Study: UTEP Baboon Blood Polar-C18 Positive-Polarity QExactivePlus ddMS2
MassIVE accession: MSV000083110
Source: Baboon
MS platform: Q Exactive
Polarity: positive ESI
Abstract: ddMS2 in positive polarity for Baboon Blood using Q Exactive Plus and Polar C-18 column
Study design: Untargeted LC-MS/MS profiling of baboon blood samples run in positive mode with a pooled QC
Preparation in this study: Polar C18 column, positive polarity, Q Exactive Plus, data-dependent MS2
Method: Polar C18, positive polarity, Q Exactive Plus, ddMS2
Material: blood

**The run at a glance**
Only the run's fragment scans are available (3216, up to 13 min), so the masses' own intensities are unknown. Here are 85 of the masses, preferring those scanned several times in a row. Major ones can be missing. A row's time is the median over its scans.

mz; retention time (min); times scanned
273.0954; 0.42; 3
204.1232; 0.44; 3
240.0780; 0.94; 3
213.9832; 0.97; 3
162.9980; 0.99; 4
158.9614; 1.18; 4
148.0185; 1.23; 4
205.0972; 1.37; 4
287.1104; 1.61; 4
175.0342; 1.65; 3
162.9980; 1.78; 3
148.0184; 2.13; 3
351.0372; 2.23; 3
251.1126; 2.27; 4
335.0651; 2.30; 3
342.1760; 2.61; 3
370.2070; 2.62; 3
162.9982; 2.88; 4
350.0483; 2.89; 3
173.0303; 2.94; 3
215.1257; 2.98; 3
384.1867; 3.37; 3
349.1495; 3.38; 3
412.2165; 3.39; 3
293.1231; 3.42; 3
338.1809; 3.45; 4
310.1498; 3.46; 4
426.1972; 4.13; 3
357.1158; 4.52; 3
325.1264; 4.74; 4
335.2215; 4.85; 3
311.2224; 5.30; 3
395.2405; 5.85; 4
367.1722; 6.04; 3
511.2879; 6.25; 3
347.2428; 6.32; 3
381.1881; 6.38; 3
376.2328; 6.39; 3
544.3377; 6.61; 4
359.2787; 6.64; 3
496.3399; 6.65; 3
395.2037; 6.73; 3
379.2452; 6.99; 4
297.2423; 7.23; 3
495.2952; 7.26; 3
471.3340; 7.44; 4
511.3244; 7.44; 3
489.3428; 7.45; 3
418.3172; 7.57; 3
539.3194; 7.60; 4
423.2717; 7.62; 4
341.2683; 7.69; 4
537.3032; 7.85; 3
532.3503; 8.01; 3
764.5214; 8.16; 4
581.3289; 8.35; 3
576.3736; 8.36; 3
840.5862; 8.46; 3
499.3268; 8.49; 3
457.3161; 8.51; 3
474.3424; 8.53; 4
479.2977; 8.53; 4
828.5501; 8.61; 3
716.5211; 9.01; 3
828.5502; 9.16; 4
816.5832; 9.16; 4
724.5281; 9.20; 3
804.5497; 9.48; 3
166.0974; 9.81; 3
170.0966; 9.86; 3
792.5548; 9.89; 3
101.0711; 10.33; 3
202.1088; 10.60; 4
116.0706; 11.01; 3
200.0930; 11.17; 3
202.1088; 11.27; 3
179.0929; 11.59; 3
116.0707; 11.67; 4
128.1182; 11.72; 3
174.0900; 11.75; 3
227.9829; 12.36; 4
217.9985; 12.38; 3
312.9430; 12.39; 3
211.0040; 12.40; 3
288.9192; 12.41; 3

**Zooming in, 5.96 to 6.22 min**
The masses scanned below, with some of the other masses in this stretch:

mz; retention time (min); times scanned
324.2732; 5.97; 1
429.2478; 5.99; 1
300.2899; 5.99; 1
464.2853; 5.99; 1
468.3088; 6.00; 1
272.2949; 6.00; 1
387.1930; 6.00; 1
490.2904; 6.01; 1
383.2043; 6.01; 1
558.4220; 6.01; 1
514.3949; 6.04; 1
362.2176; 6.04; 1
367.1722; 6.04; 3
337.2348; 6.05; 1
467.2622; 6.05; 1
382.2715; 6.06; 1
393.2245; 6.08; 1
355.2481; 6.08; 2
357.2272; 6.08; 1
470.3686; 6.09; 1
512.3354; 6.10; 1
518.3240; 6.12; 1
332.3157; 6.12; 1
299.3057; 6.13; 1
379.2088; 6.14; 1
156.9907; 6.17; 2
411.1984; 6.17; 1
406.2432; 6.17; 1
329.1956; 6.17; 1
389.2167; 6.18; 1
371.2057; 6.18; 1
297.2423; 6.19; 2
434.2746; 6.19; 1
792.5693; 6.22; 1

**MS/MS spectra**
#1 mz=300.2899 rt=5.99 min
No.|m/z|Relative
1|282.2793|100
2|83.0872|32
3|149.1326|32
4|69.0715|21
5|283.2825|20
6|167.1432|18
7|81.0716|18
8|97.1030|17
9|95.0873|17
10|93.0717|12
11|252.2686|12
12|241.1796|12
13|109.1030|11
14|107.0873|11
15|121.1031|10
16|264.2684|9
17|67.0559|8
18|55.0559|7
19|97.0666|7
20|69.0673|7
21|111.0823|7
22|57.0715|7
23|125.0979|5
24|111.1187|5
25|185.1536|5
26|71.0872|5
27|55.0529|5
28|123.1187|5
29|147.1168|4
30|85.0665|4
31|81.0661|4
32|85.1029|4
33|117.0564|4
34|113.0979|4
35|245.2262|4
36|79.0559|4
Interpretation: The ion is C18H38NO2+. Much of the strong signal is not assigned to this ion.

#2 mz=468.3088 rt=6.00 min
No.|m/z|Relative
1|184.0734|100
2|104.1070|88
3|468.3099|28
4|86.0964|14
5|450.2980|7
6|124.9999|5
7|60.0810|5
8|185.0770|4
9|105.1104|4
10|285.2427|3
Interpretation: [M+H]+ of LPC 14:0, C22H46NO7P (rule-based lipid annotation).
Peak assignments:
- m/z 60.0810 C3H10N+
- m/z 86.0964 C5H12N+
- m/z 104.1070 C5H14NO+
- m/z 124.9999 C2H6O4P+
- m/z 184.0734 C5H15NO4P+
- m/z 450.2980 C22H45NO6P+ (H2O lost)
- m/z 468.3099 precursor

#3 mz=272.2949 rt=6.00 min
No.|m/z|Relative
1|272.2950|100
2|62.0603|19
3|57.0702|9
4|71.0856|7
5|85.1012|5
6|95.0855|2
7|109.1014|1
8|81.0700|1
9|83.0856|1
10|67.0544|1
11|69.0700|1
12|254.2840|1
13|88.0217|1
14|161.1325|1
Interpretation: Ion C17H38NO+, likely [M+H]+ of C17H37NO; structure open.
Peak assignments:
- m/z 57.0702 C4H9+
- m/z 62.0603 C2H8NO+
- m/z 67.0544 C5H7+
- m/z 69.0700 C5H9+
- m/z 71.0856 C5H11+
- m/z 81.0700 C6H9+
- m/z 83.0856 C6H11+
- m/z 85.1012 C6H13+
- m/z 95.0855 C7H11+
- m/z 109.1014 C8H13+
- m/z 272.2950 precursor

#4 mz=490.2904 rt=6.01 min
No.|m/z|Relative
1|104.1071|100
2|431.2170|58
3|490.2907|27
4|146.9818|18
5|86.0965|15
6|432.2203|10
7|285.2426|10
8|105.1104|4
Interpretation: Appears at about the same time as scan 2, and together they fit one molecule, C22H46NO7P, as [M+H]+ there and [M+Na]+ here. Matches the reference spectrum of LPC 14:0: C22H46NO7P, ion [M+Na]+. Class: lysophosphatidylcholine.
Peak assignments:
- m/z 86.0965 C5H12N+
- m/z 104.1071 C5H14NO+
- m/z 146.9818 C2H5NaO4P+
- m/z 285.2426 C17H33O3+
- m/z 431.2170 C19H37NaO7P+ (C3H9N lost)
- m/z 490.2907 precursor

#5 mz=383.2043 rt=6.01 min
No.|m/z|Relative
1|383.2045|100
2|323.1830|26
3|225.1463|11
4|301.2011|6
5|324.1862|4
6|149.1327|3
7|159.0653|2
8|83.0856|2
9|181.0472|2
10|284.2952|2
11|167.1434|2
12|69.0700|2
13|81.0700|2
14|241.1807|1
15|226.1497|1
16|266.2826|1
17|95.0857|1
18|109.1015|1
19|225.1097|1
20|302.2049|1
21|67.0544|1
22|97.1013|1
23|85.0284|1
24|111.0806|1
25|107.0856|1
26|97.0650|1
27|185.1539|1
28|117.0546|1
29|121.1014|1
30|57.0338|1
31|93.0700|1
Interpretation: Tentative composition C18H32NaO7+.
Peak assignments:
- m/z 69.0700 C5H9+
- m/z 81.0700 C6H9+
- m/z 83.0856 C6H11+
- m/z 149.1327 C11H17+
- m/z 159.0653 C7H11O4+
- m/z 167.1434 C11H19O+
- m/z 181.0472 C7H10NaO4+
- m/z 225.1463 C11H22NaO3+
- m/z 241.1807 C14H25O3+
- m/z 301.2011 C16H29O5+ (C2H3NaO2 lost)
- m/z 323.1830 C16H28NaO5+ (C2H4O2 lost)
- m/z 383.2045 precursor

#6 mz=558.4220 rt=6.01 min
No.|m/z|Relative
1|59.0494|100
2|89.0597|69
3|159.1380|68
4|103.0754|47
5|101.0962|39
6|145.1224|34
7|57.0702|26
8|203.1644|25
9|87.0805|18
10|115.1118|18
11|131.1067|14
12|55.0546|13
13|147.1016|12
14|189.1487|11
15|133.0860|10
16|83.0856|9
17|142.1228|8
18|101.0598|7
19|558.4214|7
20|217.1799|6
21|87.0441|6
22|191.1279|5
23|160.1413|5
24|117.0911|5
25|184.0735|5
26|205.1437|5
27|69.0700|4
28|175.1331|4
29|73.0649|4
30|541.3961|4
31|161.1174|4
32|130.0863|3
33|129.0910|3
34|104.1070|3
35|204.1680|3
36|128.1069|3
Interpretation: Ion C27H60NO10+, likely [M+NH4]+ of C27H56O10; structure open. Class: Organooxygen compounds.
Peak assignments:
- m/z 55.0546 C4H7+
- m/z 57.0702 C4H9+
- m/z 59.0494 C3H7O+
- m/z 69.0700 C5H9+
- m/z 73.0649 C4H9O+
- m/z 83.0856 C6H11+
- m/z 87.0441 C4H7O2+
- m/z 87.0805 C5H11O+
- m/z 89.0597 C4H9O2+
- m/z 101.0598 C5H9O2+
- m/z 101.0962 C6H13O+
- m/z 103.0754 C5H11O2+
- m/z 115.1118 C7H15O+
- m/z 117.0911 C6H13O2+
- m/z 131.1067 C7H15O2+
- m/z 133.0860 C6H13O3+
- m/z 145.1224 C8H17O2+
- m/z 147.1016 C7H15O3+
- m/z 159.1380 C9H19O2+
- m/z 175.1331 C9H19O3+
- m/z 189.1487 C10H21O3+
- m/z 191.1279 C9H19O4+
- m/z 203.1644 C11H23O3+
- m/z 205.1437 C10H21O4+
- m/z 217.1799 C12H25O3+
- m/z 541.3961 C27H57O10+ (NH3 lost)
- m/z 558.4214 precursor

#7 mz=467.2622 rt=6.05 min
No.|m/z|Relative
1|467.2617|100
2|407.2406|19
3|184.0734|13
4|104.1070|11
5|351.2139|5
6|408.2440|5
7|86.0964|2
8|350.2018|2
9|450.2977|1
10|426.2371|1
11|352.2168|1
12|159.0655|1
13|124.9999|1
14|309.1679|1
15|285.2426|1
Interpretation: Losses from the precursor: C2H4O2 to 407.2406. Small ions: 104.1070 C5H14NO+, 86.0964 C5H12N+. Commonly read as 104.1070 (choline), though other structures fit. No formula scored well. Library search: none.

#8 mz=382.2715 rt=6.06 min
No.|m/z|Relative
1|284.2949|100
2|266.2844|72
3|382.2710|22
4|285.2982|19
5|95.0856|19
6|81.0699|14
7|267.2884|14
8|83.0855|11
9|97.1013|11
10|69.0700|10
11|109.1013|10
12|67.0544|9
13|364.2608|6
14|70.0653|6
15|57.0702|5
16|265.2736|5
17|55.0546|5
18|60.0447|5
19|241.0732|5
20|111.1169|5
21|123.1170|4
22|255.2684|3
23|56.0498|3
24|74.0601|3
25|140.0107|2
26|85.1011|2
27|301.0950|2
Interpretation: [M+H]+ of C18H40NO5P. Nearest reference: SPBP 18:0;O2; the fit is partial. Class: sphingoid base phosphate.
Peak assignments:
- m/z 60.0447 C2H6NO+
- m/z 81.0699 C6H9+
- m/z 95.0856 C7H11+
- m/z 111.1169 C8H15+
- m/z 255.2684 C17H35O+
- m/z 284.2949 C18H38NO+ (H3PO4 lost)
- m/z 364.2608 C18H39NO4P+ (H2O lost)
- m/z 382.2710 precursor

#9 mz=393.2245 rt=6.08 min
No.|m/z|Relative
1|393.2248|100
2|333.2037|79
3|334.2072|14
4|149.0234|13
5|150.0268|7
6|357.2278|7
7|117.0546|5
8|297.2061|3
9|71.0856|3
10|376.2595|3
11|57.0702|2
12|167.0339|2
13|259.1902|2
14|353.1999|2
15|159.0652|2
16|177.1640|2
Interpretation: Ion C20H34NaO6+, likely [M+Na]+ of C20H34O6; structure open.
Peak assignments:
- m/z 117.0546 C5H9O3+
- m/z 149.0234 C8H5O3+
- m/z 333.2037 C18H30NaO4+ (C2H4O2 lost)
- m/z 357.2278 C19H33O6+ (CHNa lost)
- m/z 393.2248 precursor

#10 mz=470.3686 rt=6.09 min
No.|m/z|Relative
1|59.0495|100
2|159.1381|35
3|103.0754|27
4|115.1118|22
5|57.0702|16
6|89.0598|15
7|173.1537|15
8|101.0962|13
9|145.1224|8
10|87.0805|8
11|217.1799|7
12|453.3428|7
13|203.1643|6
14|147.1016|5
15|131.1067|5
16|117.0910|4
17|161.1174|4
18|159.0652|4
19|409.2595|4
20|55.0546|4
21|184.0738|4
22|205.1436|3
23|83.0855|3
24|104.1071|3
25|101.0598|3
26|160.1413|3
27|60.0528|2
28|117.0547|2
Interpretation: Ion C23H52NO8+, likely [M+NH4]+ of C23H48O8; structure open. Class: Organooxygen compounds.
Ranked candidates for C23H48O8 [M+NH4]+:
- CCCCOCCCOCCOCCOCCOCCOCCOCCOCCCC (in silico) (8%)
- CCCCCOCCOCCOCCOCCOCCOCCOCCOCCCC (4%)
- not listed (88%)
Peak assignments:
- m/z 57.0702 C4H9+
- m/z 59.0495 C3H7O+
- m/z 87.0805 C5H11O+
- m/z 89.0598 C4H9O2+
- m/z 101.0962 C6H13O+
- m/z 103.0754 C5H11O2+
- m/z 115.1118 C7H15O+
- m/z 117.0910 C6H13O2+
- m/z 131.1067 C7H15O2+
- m/z 145.1224 C8H17O2+
- m/z 147.1016 C7H15O3+
- m/z 159.0652 C7H11O4+
- m/z 159.1381 C9H19O2+
- m/z 161.1174 C8H17O3+
- m/z 173.1537 C10H21O2+
- m/z 203.1643 C11H23O3+
- m/z 217.1799 C12H25O3+
- m/z 453.3428 C23H49O8+ (NH3 lost)

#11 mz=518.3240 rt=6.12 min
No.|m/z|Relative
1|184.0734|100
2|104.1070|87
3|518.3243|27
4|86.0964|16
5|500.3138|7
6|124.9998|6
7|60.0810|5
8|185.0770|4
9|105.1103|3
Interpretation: LPC 18:3, C26H48NO7P, [M+H]+; lysophosphatidylcholine by its class-specific fragments. The chain is known only by its carbons and double bonds.
Peak assignments:
- m/z 60.0810 C3H10N+
- m/z 86.0964 C5H12N+
- m/z 104.1070 C5H14NO+
- m/z 124.9998 C2H6O4P+
- m/z 184.0734 C5H15NO4P+
- m/z 500.3138 C26H47NO6P+ (H2O lost)
- m/z 518.3243 precursor

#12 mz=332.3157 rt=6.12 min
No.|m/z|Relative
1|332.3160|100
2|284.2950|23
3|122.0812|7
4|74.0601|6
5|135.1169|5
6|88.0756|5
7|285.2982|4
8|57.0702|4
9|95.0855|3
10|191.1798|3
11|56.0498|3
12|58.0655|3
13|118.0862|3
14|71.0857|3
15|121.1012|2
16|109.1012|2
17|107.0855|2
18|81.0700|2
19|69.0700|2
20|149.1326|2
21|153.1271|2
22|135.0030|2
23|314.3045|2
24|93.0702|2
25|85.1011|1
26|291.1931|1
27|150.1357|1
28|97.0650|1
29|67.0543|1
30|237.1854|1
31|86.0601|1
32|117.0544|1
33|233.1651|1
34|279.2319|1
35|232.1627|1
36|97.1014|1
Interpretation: Tentative composition C19H42NO3+.
Peak assignments:
- m/z 56.0498 C3H6N+
- m/z 57.0702 C4H9+
- m/z 58.0655 C3H8N+
- m/z 67.0543 C5H7+
- m/z 69.0700 C5H9+
- m/z 71.0857 C5H11+
- m/z 74.0601 C3H8NO+
- m/z 81.0700 C6H9+
- m/z 85.1011 C6H13+
- m/z 86.0601 C4H8NO+
- m/z 88.0756 C4H10NO+
- m/z 93.0702 C7H9+
- m/z 95.0855 C7H11+
- m/z 97.0650 C6H9O+
- m/z 107.0855 C8H11+
- m/z 109.1012 C8H13+
- m/z 118.0862 C5H12NO2+
- m/z 121.1012 C9H13+
- m/z 122.0812 C4H12NO3+
- m/z 135.1169 C10H15+
- m/z 149.1326 C11H17+
- m/z 153.1271 C10H17O+
- m/z 284.2950 C18H38NO+ (CH4O2 lost)
- m/z 314.3045 C19H40NO2+ (H2O lost)
- m/z 332.3160 precursor

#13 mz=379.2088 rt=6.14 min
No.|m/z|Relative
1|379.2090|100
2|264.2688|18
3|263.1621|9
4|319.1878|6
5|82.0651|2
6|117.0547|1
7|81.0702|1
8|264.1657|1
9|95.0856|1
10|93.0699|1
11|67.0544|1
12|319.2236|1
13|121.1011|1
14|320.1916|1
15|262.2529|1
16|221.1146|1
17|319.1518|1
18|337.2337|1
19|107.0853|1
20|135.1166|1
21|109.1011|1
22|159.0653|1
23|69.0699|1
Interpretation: Tentative composition C19H32NaO6+.

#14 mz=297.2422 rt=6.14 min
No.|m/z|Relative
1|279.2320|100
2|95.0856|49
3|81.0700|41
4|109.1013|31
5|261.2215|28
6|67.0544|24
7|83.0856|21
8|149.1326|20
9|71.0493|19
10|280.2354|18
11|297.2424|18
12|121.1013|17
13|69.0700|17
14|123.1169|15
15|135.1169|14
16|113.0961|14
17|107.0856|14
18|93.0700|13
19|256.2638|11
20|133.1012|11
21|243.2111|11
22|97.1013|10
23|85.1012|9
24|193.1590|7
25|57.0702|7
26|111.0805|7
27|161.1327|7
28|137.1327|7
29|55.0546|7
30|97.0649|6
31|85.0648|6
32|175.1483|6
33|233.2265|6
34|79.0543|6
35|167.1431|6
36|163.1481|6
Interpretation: The ion is C18H33O3+.
Peak assignments:
- m/z 55.0546 C4H7+
- m/z 57.0702 C4H9+
- m/z 67.0544 C5H7+
- m/z 69.0700 C5H9+
- m/z 71.0493 C4H7O+
- m/z 79.0543 C6H7+
- m/z 81.0700 C6H9+
- m/z 83.0856 C6H11+
- m/z 85.0648 C5H9O+
- m/z 85.1012 C6H13+
- m/z 93.0700 C7H9+
- m/z 95.0856 C7H11+
- m/z 97.0649 C6H9O+
- m/z 97.1013 C7H13+
- m/z 107.0856 C8H11+
- m/z 109.1013 C8H13+
- m/z 111.0805 C7H11O+
- m/z 113.0961 C7H13O+
- m/z 121.1013 C9H13+
- m/z 123.1169 C9H15+
- m/z 133.1012 C10H13+
- m/z 135.1169 C10H15+
- m/z 137.1327 C10H17+
- m/z 149.1326 C11H17+
- m/z 161.1327 C12H17+
- m/z 163.1481 C12H19+
- m/z 167.1431 C11H19O+
- m/z 193.1590 C13H21O+
- m/z 233.2265 C17H29+ (CH2O2 + H2O lost)
- m/z 243.2111 C18H27+ (3 H2O lost)
- m/z 261.2215 C18H29O+ (2 H2O lost)
- m/z 279.2320 C18H31O2+ (H2O lost)
- m/z 297.2424 precursor

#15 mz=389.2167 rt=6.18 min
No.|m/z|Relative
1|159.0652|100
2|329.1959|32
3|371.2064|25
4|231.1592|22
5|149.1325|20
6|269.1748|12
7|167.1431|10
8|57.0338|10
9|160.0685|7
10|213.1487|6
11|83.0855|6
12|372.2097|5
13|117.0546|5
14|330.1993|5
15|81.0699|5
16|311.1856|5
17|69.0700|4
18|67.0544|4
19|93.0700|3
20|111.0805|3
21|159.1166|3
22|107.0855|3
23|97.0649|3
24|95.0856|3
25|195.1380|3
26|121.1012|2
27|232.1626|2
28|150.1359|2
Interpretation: The ion is C19H33O8+.
Peak assignments:
- m/z 57.0338 C3H5O+
- m/z 81.0699 C6H9+
- m/z 83.0855 C6H11+
- m/z 117.0546 C5H9O3+
- m/z 149.1325 C11H17+
- m/z 159.0652 C7H11O4+
- m/z 167.1431 C11H19O+
- m/z 213.1487 C12H21O3+
- m/z 231.1592 C12H23O4+
- m/z 269.1748 C15H25O4+
- m/z 311.1856 C17H27O5+ (C2H6O3 lost)
- m/z 329.1959 C17H29O6+ (C2H4O2 lost)
- m/z 371.2064 C19H31O7+ (H2O lost)

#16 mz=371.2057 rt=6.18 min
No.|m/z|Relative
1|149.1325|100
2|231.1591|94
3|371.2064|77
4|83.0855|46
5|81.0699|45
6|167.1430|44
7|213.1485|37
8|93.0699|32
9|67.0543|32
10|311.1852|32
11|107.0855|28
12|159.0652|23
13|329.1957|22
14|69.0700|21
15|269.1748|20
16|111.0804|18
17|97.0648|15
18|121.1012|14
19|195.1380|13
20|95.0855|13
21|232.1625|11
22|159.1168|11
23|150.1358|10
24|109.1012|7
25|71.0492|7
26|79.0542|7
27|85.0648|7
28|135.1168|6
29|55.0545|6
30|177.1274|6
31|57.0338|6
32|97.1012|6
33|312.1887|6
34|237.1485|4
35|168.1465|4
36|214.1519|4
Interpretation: Tentative composition C19H31O7+.
Peak assignments:
- m/z 55.0545 C4H7+
- m/z 57.0338 C3H5O+
- m/z 67.0543 C5H7+
- m/z 69.0700 C5H9+
- m/z 71.0492 C4H7O+
- m/z 79.0542 C6H7+
- m/z 81.0699 C6H9+
- m/z 83.0855 C6H11+
- m/z 85.0648 C5H9O+
- m/z 93.0699 C7H9+
- m/z 95.0855 C7H11+
- m/z 97.0648 C6H9O+
- m/z 97.1012 C7H13+
- m/z 107.0855 C8H11+
- m/z 109.1012 C8H13+
- m/z 111.0804 C7H11O+
- m/z 121.1012 C9H13+
- m/z 135.1168 C10H15+
- m/z 149.1325 C11H17+
- m/z 159.0652 C7H11O4+
- m/z 159.1168 C12H15+
- m/z 167.1430 C11H19O+
- m/z 177.1274 C12H17O+
- m/z 195.1380 C12H19O2+
- m/z 213.1485 C12H21O3+
- m/z 231.1591 C12H23O4+
- m/z 237.1485 C14H21O3+
- m/z 269.1748 C15H25O4+
- m/z 311.1852 C17H27O5+ (C2H4O2 lost)
- m/z 329.1957 C17H29O6+ (C2H2O lost)
- m/z 371.2064 precursor

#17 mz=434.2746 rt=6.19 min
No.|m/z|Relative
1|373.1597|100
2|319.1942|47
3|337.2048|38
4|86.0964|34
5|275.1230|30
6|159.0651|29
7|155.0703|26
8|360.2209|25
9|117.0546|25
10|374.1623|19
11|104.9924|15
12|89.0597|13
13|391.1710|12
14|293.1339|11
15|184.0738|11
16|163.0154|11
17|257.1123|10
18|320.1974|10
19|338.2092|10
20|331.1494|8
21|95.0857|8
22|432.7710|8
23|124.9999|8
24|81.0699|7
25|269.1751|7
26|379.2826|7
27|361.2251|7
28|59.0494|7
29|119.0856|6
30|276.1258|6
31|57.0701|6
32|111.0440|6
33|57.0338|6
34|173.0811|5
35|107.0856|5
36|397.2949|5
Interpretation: Tentative composition C21H40NO8+. This ion alone may not settle the call.

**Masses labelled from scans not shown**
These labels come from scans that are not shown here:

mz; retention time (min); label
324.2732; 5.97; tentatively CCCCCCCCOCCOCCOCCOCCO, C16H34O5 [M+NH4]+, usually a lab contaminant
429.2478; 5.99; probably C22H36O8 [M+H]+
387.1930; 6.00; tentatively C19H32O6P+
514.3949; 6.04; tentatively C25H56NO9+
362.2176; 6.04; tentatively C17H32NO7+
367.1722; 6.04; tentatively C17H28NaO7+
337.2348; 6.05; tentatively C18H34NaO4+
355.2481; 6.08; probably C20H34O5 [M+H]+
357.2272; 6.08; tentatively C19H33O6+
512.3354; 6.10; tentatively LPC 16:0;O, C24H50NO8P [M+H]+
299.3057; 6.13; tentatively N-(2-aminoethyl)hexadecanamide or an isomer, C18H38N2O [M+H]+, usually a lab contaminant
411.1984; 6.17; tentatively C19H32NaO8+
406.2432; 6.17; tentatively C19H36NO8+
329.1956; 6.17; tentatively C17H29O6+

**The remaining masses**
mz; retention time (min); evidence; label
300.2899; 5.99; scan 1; probably C18H38NO2+ (the spectrum may be mixed)
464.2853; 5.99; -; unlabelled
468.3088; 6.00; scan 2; LPC 14:0, C22H46NO7P [M+H]+
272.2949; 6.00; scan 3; probably C17H37NO [M+H]+
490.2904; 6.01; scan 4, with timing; probably [M+Na]+ of the molecule that gives 468.3088 (LPC 14:0)
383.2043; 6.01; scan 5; tentatively C18H32NaO7+
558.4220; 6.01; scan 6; probably C27H56O10 [M+NH4]+
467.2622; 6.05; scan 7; unlabelled
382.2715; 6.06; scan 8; tentatively SPBP 18:0;O2 or an isomer, C18H40NO5P [M+H]+
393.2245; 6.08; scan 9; probably C20H34O6 [M+Na]+
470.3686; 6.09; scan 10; probably C23H48O8 [M+NH4]+
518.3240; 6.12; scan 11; LPC 18:3, C26H48NO7P [M+H]+
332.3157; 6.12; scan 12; tentatively C19H42NO3+
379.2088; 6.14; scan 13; tentatively C19H32NaO6+
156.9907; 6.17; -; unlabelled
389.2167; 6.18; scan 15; C19H33O8+
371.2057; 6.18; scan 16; tentatively C19H31O7+
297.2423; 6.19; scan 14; C18H33O3+
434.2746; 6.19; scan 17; tentatively C21H40NO8+
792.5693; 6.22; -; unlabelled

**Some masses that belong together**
- At 6.00 min, 2 masses probably come from one molecule, LPC 14:0 (C22H46NO7P): 468.3088 [M+H]+ and 490.2904 [M+Na]+.